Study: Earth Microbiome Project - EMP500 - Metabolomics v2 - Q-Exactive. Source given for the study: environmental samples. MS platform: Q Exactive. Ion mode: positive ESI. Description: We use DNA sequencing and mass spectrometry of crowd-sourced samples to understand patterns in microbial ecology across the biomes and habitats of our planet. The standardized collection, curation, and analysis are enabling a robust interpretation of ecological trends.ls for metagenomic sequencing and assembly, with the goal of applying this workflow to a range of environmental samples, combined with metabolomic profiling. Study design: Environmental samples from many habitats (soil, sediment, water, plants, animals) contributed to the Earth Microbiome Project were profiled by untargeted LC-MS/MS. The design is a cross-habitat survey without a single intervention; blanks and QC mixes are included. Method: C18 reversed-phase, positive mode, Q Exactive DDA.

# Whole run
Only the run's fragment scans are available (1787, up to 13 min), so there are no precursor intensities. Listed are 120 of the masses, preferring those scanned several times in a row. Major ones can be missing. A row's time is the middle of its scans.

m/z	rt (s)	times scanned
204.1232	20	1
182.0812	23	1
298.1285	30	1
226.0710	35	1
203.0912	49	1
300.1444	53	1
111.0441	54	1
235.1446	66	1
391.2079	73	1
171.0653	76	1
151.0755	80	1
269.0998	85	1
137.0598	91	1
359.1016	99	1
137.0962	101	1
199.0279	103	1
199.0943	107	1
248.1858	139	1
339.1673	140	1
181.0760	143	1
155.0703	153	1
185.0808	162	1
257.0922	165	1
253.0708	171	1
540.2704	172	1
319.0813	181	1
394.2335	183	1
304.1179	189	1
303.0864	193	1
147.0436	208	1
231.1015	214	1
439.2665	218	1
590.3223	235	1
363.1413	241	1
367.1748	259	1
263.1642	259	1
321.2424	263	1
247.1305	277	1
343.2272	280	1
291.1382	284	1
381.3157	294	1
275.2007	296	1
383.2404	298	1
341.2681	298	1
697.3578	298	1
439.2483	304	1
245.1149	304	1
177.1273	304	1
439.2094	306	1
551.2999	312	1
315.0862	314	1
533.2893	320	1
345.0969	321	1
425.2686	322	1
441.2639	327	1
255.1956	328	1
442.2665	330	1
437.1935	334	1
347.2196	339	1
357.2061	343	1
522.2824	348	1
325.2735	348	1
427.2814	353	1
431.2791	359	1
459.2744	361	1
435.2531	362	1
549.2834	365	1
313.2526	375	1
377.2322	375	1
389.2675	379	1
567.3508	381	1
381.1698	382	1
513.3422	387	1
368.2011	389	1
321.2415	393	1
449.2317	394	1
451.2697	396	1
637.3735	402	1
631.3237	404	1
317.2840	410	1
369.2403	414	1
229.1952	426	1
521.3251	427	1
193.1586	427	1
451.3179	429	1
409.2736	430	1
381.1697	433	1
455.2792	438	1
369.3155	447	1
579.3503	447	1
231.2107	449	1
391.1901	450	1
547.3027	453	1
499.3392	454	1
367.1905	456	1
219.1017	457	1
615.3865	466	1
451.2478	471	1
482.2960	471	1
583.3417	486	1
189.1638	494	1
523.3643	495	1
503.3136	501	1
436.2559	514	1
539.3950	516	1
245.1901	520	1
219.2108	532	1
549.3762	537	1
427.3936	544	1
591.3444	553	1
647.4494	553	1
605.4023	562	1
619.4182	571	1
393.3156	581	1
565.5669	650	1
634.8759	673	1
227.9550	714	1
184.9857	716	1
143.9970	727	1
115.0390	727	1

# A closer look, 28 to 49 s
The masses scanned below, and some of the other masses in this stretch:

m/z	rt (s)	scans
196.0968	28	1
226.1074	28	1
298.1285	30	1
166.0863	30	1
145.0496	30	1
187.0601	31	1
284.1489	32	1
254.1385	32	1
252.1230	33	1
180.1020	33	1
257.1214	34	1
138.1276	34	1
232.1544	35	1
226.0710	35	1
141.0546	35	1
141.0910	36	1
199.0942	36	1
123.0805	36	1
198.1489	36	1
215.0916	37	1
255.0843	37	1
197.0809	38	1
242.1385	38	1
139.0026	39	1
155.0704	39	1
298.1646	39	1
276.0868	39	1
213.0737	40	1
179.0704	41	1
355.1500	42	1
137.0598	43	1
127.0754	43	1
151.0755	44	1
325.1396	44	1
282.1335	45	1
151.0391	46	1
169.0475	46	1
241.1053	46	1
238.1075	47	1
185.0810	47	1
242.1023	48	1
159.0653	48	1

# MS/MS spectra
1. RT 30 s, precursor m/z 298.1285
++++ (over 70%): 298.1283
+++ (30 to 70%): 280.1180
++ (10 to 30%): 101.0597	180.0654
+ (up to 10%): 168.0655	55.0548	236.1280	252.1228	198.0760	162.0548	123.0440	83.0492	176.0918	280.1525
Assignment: Composition C14H20NO6+; not identified further. Estimated probability 0.99.
Peak assignments: 55.0548 C4H7+ | 83.0492 C5H7O+ | 101.0597 C5H9O2+ | 123.0440 C7H7O2+ | 162.0548 C9H8NO2+ | 168.0655 C8H10NO3+ | 176.0918 C7H14NO4+ | 180.0654 C9H10NO3+ | 198.0760 C9H12NO4+ | 236.1280 C13H18NO3+ (loss of CH2O3) | 252.1228 C13H18NO4+ (loss of CH2O2) | 280.1180 C14H18NO5+ (loss of H2O) | 298.1283 C14H20NO6+ precursor

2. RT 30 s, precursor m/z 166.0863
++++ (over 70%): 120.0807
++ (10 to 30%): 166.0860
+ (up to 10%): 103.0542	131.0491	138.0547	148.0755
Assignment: Composition C9H12NO2+; not identified further. Estimated probability 1.00.
Peak assignments: 120.0807 C8H10N+ (loss of CH2O2) | 166.0860 C9H12NO2+ precursor

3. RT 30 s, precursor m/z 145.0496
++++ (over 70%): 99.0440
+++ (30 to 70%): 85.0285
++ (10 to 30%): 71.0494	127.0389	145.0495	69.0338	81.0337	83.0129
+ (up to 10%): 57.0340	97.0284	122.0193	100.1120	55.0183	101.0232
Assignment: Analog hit: Monomethyl glutaric acid | COC(=O)CCCC(=O)O | [M+H-H2O]+ | delta +15.9949 | +O. That gives C6H9O4+. Suggests an extra oxygen (hydroxylated or oxidized form). The formula is firmer than the structure.
Peak assignments: 55.0183 C3H3O+ (loss of C3H6O3) | 57.0340 C3H5O+ (loss of C3H4O3) | 69.0338 C4H5O+ (loss of C2H4O3) | 71.0494 C4H7O+ (loss of C2H2O3) | 81.0337 C5H5O+ (loss of CH2O2 + H2O) | 85.0285 C4H5O2+ (loss of C2H4O2) | 97.0284 C5H5O2+ (loss of CH4O2) | 99.0440 C5H7O2+ (loss of CH2O2) | 101.0232 C4H5O3+ (loss of C2H4O) | 127.0389 C6H7O3+ (loss of H2O) | 145.0495 C6H9O4+ precursor

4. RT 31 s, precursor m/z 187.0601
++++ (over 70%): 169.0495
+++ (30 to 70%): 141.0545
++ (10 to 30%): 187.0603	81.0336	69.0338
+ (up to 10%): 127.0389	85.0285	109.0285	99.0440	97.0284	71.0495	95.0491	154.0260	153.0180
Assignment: Ion C8H11O5+, likely [M+H]+ of C8H10O5; structure open. Estimated probability 0.96.
Peak assignments: 69.0338 C4H5O+ | 81.0336 C5H5O+ | 85.0285 C4H5O2+ | 97.0284 C5H5O2+ (loss of C3H6O3) | 99.0440 C5H7O2+ (loss of C3H4O3) | 109.0285 C6H5O2+ (loss of C2H6O3) | 127.0389 C6H7O3+ (loss of C2H4O2) | 141.0545 C7H9O3+ (loss of CH2O2) | 169.0495 C8H9O4+ (loss of H2O) | 187.0603 C8H11O5+ precursor

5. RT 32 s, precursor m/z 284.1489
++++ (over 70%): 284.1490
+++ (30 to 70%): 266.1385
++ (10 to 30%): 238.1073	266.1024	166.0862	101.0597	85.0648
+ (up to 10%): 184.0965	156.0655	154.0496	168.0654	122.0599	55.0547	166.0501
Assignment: Best ion formula, uncertain: C14H22NO5+. Estimated probability 0.82.
Peak assignments: 55.0547 C4H7+ | 85.0648 C5H9O+ | 101.0597 C5H9O2+ | 122.0599 C7H8NO+ | 154.0496 C7H8NO3+ | 156.0655 C7H10NO3+ | 166.0501 C8H8NO3+ | 166.0862 C9H12NO2+ | 168.0654 C8H10NO3+ | 184.0965 C9H14NO3+ | 238.1073 C12H16NO4+ (loss of C2H6O) | 266.1385 C14H20NO4+ (loss of H2O) | 284.1490 C14H22NO5+ precursor

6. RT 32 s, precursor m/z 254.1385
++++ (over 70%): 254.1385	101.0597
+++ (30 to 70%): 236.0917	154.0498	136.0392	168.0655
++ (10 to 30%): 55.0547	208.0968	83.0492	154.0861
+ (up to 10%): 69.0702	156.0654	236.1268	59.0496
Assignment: Ion C13H20NO4+, likely [M+H]+ of C13H19NO4; structure open. Estimated probability 0.82.
Peak assignments: 55.0547 C4H7+ | 59.0496 C3H7O+ | 69.0702 C5H9+ | 83.0492 C5H7O+ | 101.0597 C5H9O2+ | 136.0392 C7H6NO2+ | 154.0498 C7H8NO3+ | 154.0861 C8H12NO2+ | 156.0654 C7H10NO3+ (loss of C6H10O) | 168.0655 C8H10NO3+ (loss of C5H10O) | 208.0968 C11H14NO3+ (loss of C2H6O) | 254.1385 C13H20NO4+ precursor

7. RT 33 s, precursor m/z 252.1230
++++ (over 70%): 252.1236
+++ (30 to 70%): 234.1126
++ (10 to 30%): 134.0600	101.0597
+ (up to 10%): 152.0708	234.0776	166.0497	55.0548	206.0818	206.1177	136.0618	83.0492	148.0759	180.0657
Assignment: Composition C13H18NO4+; not identified further. Estimated probability 1.00.
Peak assignments: 55.0548 C4H7+ | 83.0492 C5H7O+ | 101.0597 C5H9O2+ | 134.0600 C8H8NO+ | 148.0759 C9H10NO+ | 152.0708 C8H10NO2+ | 166.0497 C8H8NO3+ (loss of C5H10O) | 180.0657 C9H10NO3+ (loss of C4H8O) | 206.0818 C11H12NO3+ (loss of C2H6O) | 206.1177 C12H16NO2+ (loss of CH2O2) | 234.1126 C13H16NO3+ (loss of H2O) | 252.1236 C13H18NO4+ precursor

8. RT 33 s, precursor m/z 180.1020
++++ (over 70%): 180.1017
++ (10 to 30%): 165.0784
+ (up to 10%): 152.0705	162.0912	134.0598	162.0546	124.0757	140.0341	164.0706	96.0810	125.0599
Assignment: Composition C10H14NO2+; not identified further. Estimated probability 1.00. Likely class: Benzene and substituted derivatives.
Peak assignments: 96.0810 C6H10N+ (loss of C4H4O2) | 124.0757 C7H10NO+ (loss of C3H4O) | 125.0599 C7H9O2+ (loss of C3H5N) | 134.0598 C8H8NO+ (loss of C2H6O) | 152.0705 C8H10NO2+ (loss of C2H4) | 162.0912 C10H12NO+ (loss of H2O) | 164.0706 C9H10NO2+ (loss of CH4) | 165.0784 C9H11NO2+• | 180.1017 C10H14NO2+ precursor

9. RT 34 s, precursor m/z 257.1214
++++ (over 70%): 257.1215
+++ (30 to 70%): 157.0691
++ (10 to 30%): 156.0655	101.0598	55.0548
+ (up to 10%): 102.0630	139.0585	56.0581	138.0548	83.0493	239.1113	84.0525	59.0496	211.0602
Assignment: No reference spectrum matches. No confident formula. Fragments with one fitting formula: 101.0598 C5H9O2+, 83.0493 C5H7O+, 59.0496 C3H7O+.

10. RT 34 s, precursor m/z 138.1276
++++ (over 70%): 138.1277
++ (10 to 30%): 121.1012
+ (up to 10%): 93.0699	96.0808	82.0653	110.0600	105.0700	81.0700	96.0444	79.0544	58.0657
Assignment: Composition C9H16N+; not identified further. Estimated probability 1.00.
Peak assignments: 81.0700 C6H9+ (loss of C3H7N) | 82.0653 C5H8N+ (loss of C4H8) | 93.0699 C7H9+ (loss of C2H7N) | 96.0808 C6H10N+ (loss of C3H6) | 138.1277 C9H16N+ precursor

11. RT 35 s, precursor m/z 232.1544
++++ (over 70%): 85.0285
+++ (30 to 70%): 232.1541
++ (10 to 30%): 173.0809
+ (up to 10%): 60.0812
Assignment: C11H22NO4, seen as [M]+: CAR 4:0. Branching and the place of the chain on the backbone are not determined. (acylcarnitine).
Peak assignments: 60.0812 C3H10N+ | 85.0285 C4H5O2+ | 173.0809 C8H13O4+ (loss of C3H9N) | 232.1541 C11H22NO4+ precursor

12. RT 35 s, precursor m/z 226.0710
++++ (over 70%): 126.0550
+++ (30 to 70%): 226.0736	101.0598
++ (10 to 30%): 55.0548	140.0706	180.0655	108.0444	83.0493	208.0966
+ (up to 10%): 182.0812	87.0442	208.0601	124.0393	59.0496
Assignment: Ion C10H12NO5+, likely [M+H]+ of C10H11NO5; structure open. Estimated probability 0.82.
Peak assignments: 55.0548 C4H7+ | 59.0496 C3H7O+ | 83.0493 C5H7O+ | 87.0442 C4H7O2+ | 101.0598 C5H9O2+ | 108.0444 C6H6NO+ | 124.0393 C6H6NO2+ | 126.0550 C6H8NO2+ | 140.0706 C7H10NO2+ (loss of C3H2O3) | 180.0655 C9H10NO3+ (loss of CH2O2) | 182.0812 C9H12NO3+ (loss of CO2) | 208.0601 C10H10NO4+ (loss of H2O) | 226.0736 C10H12NO5+ precursor

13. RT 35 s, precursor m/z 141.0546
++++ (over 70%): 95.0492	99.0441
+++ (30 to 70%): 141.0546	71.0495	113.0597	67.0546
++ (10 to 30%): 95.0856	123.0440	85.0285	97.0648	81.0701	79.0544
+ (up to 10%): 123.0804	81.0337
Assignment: Composition C7H9O3+; not identified further. Estimated probability 0.99.
Peak assignments: 67.0546 C5H7+ (loss of C2H2O3) | 71.0495 C4H7O+ (loss of C3H2O2) | 79.0544 C6H7+ (loss of CH2O3) | 81.0337 C5H5O+ (loss of C2H4O2) | 85.0285 C4H5O2+ (loss of C3H4O) | 95.0492 C6H7O+ (loss of CH2O2) | 97.0648 C6H9O+ (loss of CO2) | 99.0441 C5H7O2+ (loss of C2H2O) | 113.0597 C6H9O2+ (loss of CO) | 123.0440 C7H7O2+ (loss of H2O) | 141.0546 C7H9O3+ precursor

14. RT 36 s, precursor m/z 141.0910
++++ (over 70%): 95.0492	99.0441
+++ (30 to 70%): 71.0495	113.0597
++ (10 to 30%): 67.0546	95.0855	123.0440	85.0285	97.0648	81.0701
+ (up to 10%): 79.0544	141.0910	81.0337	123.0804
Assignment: Composition C8H13O2+; not identified further. This scan alone may not settle the call. Estimated probability 0.97.
Peak assignments: 67.0546 C5H7+ (loss of C3H6O2) | 71.0495 C4H7O+ (loss of C4H6O) | 79.0544 C6H7+ (loss of C2H6O2) | 81.0337 C5H5O+ (loss of C3H8O) | 81.0701 C6H9+ (loss of C2H4O2) | 85.0285 C4H5O2+ (loss of C4H8) | 95.0492 C6H7O+ (loss of C2H6O) | 95.0855 C7H11+ (loss of CH2O2) | 97.0648 C6H9O+ (loss of C2H4O) | 99.0441 C5H7O2+ (loss of C3H6) | 113.0597 C6H9O2+ (loss of C2H4) | 123.0804 C8H11O+ (loss of H2O) | 141.0910 C8H13O2+ precursor

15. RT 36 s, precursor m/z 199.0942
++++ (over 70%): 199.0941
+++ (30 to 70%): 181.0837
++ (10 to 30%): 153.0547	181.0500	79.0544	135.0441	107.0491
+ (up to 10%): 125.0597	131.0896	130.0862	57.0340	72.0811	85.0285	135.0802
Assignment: Tentatively 12-Crown-4, C1COCCOCCOCCO1 (C8H16O4, [M+Na]+). Another ion of the same compound would help confirm this. Estimated probability 0.51.
Peak assignments: 57.0340 C3H5O+ | 79.0544 C6H7+ | 85.0285 C4H5O2+ | 107.0491 C7H7O+ | 125.0597 C7H9O2+ | 181.0837 C8H14NaO3+ (loss of H2O) | 199.0941 C8H16NaO4+ precursor

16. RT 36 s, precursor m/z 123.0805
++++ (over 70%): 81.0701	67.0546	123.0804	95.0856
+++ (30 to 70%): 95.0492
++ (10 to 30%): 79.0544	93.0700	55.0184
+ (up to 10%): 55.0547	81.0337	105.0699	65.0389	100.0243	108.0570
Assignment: Composition C8H11O+; not identified further. Estimated probability 1.00. Likely class: Phenols.
Peak assignments: 55.0184 C3H3O+ (loss of C5H8) | 55.0547 C4H7+ (loss of C4H4O) | 65.0389 C5H5+ (loss of C3H6O) | 67.0546 C5H7+ (loss of C3H4O) | 79.0544 C6H7+ (loss of C2H4O) | 81.0337 C5H5O+ (loss of C3H6) | 81.0701 C6H9+ (loss of C2H2O) | 93.0700 C7H9+ (loss of CH2O) | 95.0492 C6H7O+ (loss of C2H4) | 95.0856 C7H11+ (loss of CO) | 105.0699 C8H9+ (loss of H2O) | 123.0804 C8H11O+ precursor

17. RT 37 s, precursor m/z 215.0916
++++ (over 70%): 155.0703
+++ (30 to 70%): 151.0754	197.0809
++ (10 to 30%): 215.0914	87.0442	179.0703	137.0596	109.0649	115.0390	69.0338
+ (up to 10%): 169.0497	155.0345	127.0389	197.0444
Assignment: Composition C10H15O5+; not identified further. Estimated probability 1.00.
Peak assignments: 69.0338 C4H5O+ | 87.0442 C4H7O2+ | 109.0649 C7H9O+ | 115.0390 C5H7O3+ | 127.0389 C6H7O3+ (loss of C4H8O2) | 137.0596 C8H9O2+ (loss of C2H6O3) | 151.0754 C9H11O2+ (loss of CH2O2 + H2O) | 155.0345 C7H7O4+ (loss of C3H8O) | 155.0703 C8H11O3+ (loss of C2H4O2) | 169.0497 C8H9O4+ (loss of C2H6O) | 179.0703 C10H11O3+ (loss of 2 H2O) | 197.0809 C10H13O4+ (loss of H2O) | 215.0914 C10H15O5+ precursor

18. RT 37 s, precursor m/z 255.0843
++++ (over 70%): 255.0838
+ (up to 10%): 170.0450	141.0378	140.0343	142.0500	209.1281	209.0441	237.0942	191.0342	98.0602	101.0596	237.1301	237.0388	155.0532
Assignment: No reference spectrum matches. No confident formula. Fragments with one fitting formula: 101.0596 C5H9O2+, 98.0602 C5H8NO+.

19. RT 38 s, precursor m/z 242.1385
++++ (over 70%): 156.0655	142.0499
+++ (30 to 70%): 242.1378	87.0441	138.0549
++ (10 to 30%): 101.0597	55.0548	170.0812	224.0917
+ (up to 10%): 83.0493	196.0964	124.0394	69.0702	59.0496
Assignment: Composition C12H20NO4+; not identified further. Estimated probability 0.99.
Peak assignments: 55.0548 C4H7+ | 83.0493 C5H7O+ | 87.0441 C4H7O2+ | 101.0597 C5H9O2+ | 124.0394 C6H6NO2+ | 138.0549 C7H8NO2+ | 142.0499 C6H8NO3+ | 156.0655 C7H10NO3+ (loss of C5H10O) | 170.0812 C8H12NO3+ (loss of C4H8O) | 196.0964 C10H14NO3+ (loss of C2H6O) | 242.1378 C12H20NO4+ precursor

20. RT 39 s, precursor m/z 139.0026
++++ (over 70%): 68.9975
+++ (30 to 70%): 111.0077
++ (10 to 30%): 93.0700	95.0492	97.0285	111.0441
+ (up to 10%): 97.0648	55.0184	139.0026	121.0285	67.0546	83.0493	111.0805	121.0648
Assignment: Composition C6H3O4+; not identified further. Estimated probability 0.99.
Peak assignments: 55.0184 C3H3O+ (loss of C3O3) | 68.9975 C3HO2+ (loss of C3H2O2) | 111.0077 C5H3O3+ (loss of CO) | 139.0026 C6H3O4+ precursor
Structure candidates for C6H4O5 [M+H-H2O]+, most likely first: 4-hydroxy-6-oxopyran-3-carboxylic acid, O=C(O)c1coc(=O)cc1O (0.14) | 2-hydroxy-6-oxopyran-4-carboxylic acid, O=C(O)c1cc(O)oc(=O)c1 (0.09) | 4-hydroxy-6-oxopyran-2-carboxylic acid, O=C(O)c1cc(O)cc(=O)o1 (0.08) | none of these (0.69)

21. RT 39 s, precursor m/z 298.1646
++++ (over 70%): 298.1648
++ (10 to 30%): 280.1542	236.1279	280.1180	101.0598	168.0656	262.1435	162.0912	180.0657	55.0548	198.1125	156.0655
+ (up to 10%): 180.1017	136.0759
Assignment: Best ion formula, uncertain: C15H24NO5+. Estimated probability 0.76.
Peak assignments: 55.0548 C4H7+ | 101.0598 C5H9O2+ | 136.0759 C8H10NO+ | 156.0655 C7H10NO3+ | 162.0912 C10H12NO+ | 168.0656 C8H10NO3+ | 180.0657 C9H10NO3+ | 180.1017 C10H14NO2+ | 198.1125 C10H16NO3+ | 236.1279 C13H18NO3+ (loss of C2H6O2) | 262.1435 C15H20NO3+ (loss of 2 H2O) | 280.1542 C15H22NO4+ (loss of H2O) | 298.1648 C15H24NO5+ precursor

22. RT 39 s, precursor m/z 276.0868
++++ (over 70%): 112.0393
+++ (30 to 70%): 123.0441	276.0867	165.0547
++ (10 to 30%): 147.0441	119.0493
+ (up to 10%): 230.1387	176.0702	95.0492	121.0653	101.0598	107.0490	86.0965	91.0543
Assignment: Composition C14H14NO5+; not identified further. Estimated probability 0.99.
Peak assignments: 95.0492 C6H7O+ | 112.0393 C5H6NO2+ | 119.0493 C8H7O+ | 121.0653 C8H9O+ | 123.0441 C7H7O2+ | 147.0441 C9H7O2+ | 165.0547 C9H9O3+ | 176.0702 C10H10NO2+ | 276.0867 C14H14NO5+ precursor

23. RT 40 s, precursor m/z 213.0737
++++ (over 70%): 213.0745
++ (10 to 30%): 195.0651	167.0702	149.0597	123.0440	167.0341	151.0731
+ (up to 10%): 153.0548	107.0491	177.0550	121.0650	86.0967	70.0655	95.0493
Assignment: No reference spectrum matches. No confident formula. Fragments with one fitting formula: 123.0440 C7H7O2+, 70.0655 C4H8N+. Possible markers: 70.0655 (proline immonium).

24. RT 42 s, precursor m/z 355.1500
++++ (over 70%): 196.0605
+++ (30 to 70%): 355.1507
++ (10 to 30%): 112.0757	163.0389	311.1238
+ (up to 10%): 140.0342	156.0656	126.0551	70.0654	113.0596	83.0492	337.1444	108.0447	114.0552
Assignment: Ion C16H23N2O7+, likely [M+H]+ of C16H22N2O7; structure open. Estimated probability 0.77.
Peak assignments: 70.0654 C4H8N+ | 112.0757 C6H10NO+ | 113.0596 C6H9O2+ | 126.0551 C6H8NO2+ | 140.0342 C6H6NO3+ | 156.0656 C7H10NO3+ | 163.0389 C9H7O3+ | 196.0605 C9H10NO4+ | 311.1238 C14H19N2O6+ (loss of C2H4O) | 355.1507 C16H23N2O7+ precursor

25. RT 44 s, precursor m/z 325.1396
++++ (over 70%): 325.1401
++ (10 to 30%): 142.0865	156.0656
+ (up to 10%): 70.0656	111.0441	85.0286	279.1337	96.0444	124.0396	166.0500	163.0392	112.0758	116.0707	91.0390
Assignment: Ion C15H21N2O6+, likely [M+H]+ of C15H20N2O6; structure open. Estimated probability 0.77.
Peak assignments: 70.0656 C4H8N+ | 85.0286 C4H5O2+ | 91.0390 C3H7O3+ | 96.0444 C5H6NO+ | 111.0441 C6H7O2+ | 112.0758 C6H10NO+ | 116.0707 C5H10NO2+ | 124.0396 C6H6NO2+ | 142.0865 C7H12NO2+ | 156.0656 C7H10NO3+ | 163.0392 C9H7O3+ | 166.0500 C8H8NO3+ | 279.1337 C14H19N2O4+ (loss of CH2O2) | 325.1401 C15H21N2O6+ precursor

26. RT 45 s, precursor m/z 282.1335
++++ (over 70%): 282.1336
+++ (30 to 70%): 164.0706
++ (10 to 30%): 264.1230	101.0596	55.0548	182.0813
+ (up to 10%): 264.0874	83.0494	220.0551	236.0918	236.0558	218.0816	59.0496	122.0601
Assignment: Best ion formula, uncertain: C14H20NO5+. Estimated probability 0.66.
Peak assignments: 55.0548 C4H7+ | 59.0496 C3H7O+ | 83.0494 C5H7O+ | 101.0596 C5H9O2+ | 122.0601 C7H8NO+ | 164.0706 C9H10NO2+ | 182.0813 C9H12NO3+ | 218.0816 C12H12NO3+ | 236.0918 C12H14NO4+ (loss of C2H6O) | 264.1230 C14H18NO4+ (loss of H2O) | 282.1336 C14H20NO5+ precursor

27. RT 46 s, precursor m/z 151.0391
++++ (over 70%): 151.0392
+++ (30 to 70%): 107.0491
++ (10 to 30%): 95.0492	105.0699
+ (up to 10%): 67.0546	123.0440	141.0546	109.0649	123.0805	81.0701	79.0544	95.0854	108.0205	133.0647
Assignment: Composition C8H7O3+; not identified further. Estimated probability 0.99.
Peak assignments: 67.0546 C5H7+ (loss of C3O3) | 79.0544 C6H7+ (loss of C2O3) | 95.0492 C6H7O+ (loss of C2O2) | 107.0491 C7H7O+ (loss of CO2) | 108.0205 C6H4O2+• | 123.0440 C7H7O2+ (loss of CO) | 151.0392 C8H7O3+ precursor

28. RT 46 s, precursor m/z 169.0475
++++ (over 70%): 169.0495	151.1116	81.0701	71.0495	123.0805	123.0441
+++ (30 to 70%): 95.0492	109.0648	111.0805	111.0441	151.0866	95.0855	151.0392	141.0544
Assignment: Ion C8H9O4+, likely [M+H]+ of C8H8O4; structure open. Estimated probability 0.74.
Peak assignments: 71.0495 C4H7O+ (loss of C4H2O3) | 81.0701 C6H9+ (loss of C2O4) | 95.0492 C6H7O+ (loss of C2H2O3) | 111.0441 C6H7O2+ (loss of C2H2O2) | 123.0441 C7H7O2+ (loss of CH2O2) | 141.0544 C7H9O3+ (loss of CO) | 151.0392 C8H7O3+ (loss of H2O) | 169.0495 C8H9O4+ precursor

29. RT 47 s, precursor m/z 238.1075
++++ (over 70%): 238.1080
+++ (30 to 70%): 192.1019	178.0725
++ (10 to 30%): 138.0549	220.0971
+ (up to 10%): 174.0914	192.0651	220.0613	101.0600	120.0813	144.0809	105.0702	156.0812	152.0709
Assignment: Ion C12H16NO4+, likely [M+H]+ of C12H15NO4; structure open. Estimated probability 0.84.
Peak assignments: 101.0600 C5H9O2+ | 105.0702 C8H9+ | 120.0813 C8H10N+ | 138.0549 C7H8NO2+ | 144.0809 C10H10N+ (loss of C2H6O4) | 152.0709 C8H10NO2+ (loss of C4H6O2) | 156.0812 C11H10N+ | 174.0914 C11H12NO+ (loss of CH2O2 + H2O) | 192.0651 C10H10NO3+ (loss of C2H6O) | 192.1019 C11H14NO2+ (loss of CH2O2) | 220.0971 C12H14NO3+ (loss of H2O) | 238.1080 C12H16NO4+ precursor

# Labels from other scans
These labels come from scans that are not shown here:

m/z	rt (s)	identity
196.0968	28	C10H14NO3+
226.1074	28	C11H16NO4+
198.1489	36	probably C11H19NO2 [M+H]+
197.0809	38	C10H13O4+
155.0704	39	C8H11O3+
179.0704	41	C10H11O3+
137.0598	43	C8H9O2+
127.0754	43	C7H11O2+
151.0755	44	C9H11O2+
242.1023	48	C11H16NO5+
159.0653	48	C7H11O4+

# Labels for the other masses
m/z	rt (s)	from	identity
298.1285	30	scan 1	C14H20NO6+
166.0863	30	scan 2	C9H12NO2+
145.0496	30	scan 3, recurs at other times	C6H9O4+ (perhaps background, or a peak's tail)
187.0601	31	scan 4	probably C8H10O5 [M+H]+
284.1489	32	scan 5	tentatively C14H22NO5+
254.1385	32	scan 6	probably C13H19NO4 [M+H]+
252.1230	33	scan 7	C13H18NO4+
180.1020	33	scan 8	C10H14NO2+
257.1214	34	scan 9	not assigned
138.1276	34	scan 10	C9H16N+
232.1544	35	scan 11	putatively CAR 4:0, C11H22NO4 [M]+
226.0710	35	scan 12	probably C10H11NO5 [M+H]+
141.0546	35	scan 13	C7H9O3+
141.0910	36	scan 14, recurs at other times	probably C8H13O2+ (perhaps background, or a peak's tail)
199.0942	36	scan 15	tentatively 12-Crown-4, C8H16O4 [M+Na]+, usually a lab contaminant
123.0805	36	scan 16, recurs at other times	C8H11O+ (perhaps background, or a peak's tail)
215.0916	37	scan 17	C10H15O5+
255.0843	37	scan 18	not assigned
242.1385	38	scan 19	C12H20NO4+
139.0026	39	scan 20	C6H3O4+
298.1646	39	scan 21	tentatively C15H24NO5+
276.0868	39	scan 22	C14H14NO5+
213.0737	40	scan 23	not assigned
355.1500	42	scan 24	probably C16H22N2O7 [M+H]+
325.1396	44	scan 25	probably C15H20N2O6 [M+H]+
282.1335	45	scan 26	tentatively C14H20NO5+
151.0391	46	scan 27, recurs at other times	C8H7O3+ (perhaps background, or a peak's tail)
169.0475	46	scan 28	probably C8H8O4 [M+H]+
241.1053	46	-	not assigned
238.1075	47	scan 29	probably C12H15NO4 [M+H]+
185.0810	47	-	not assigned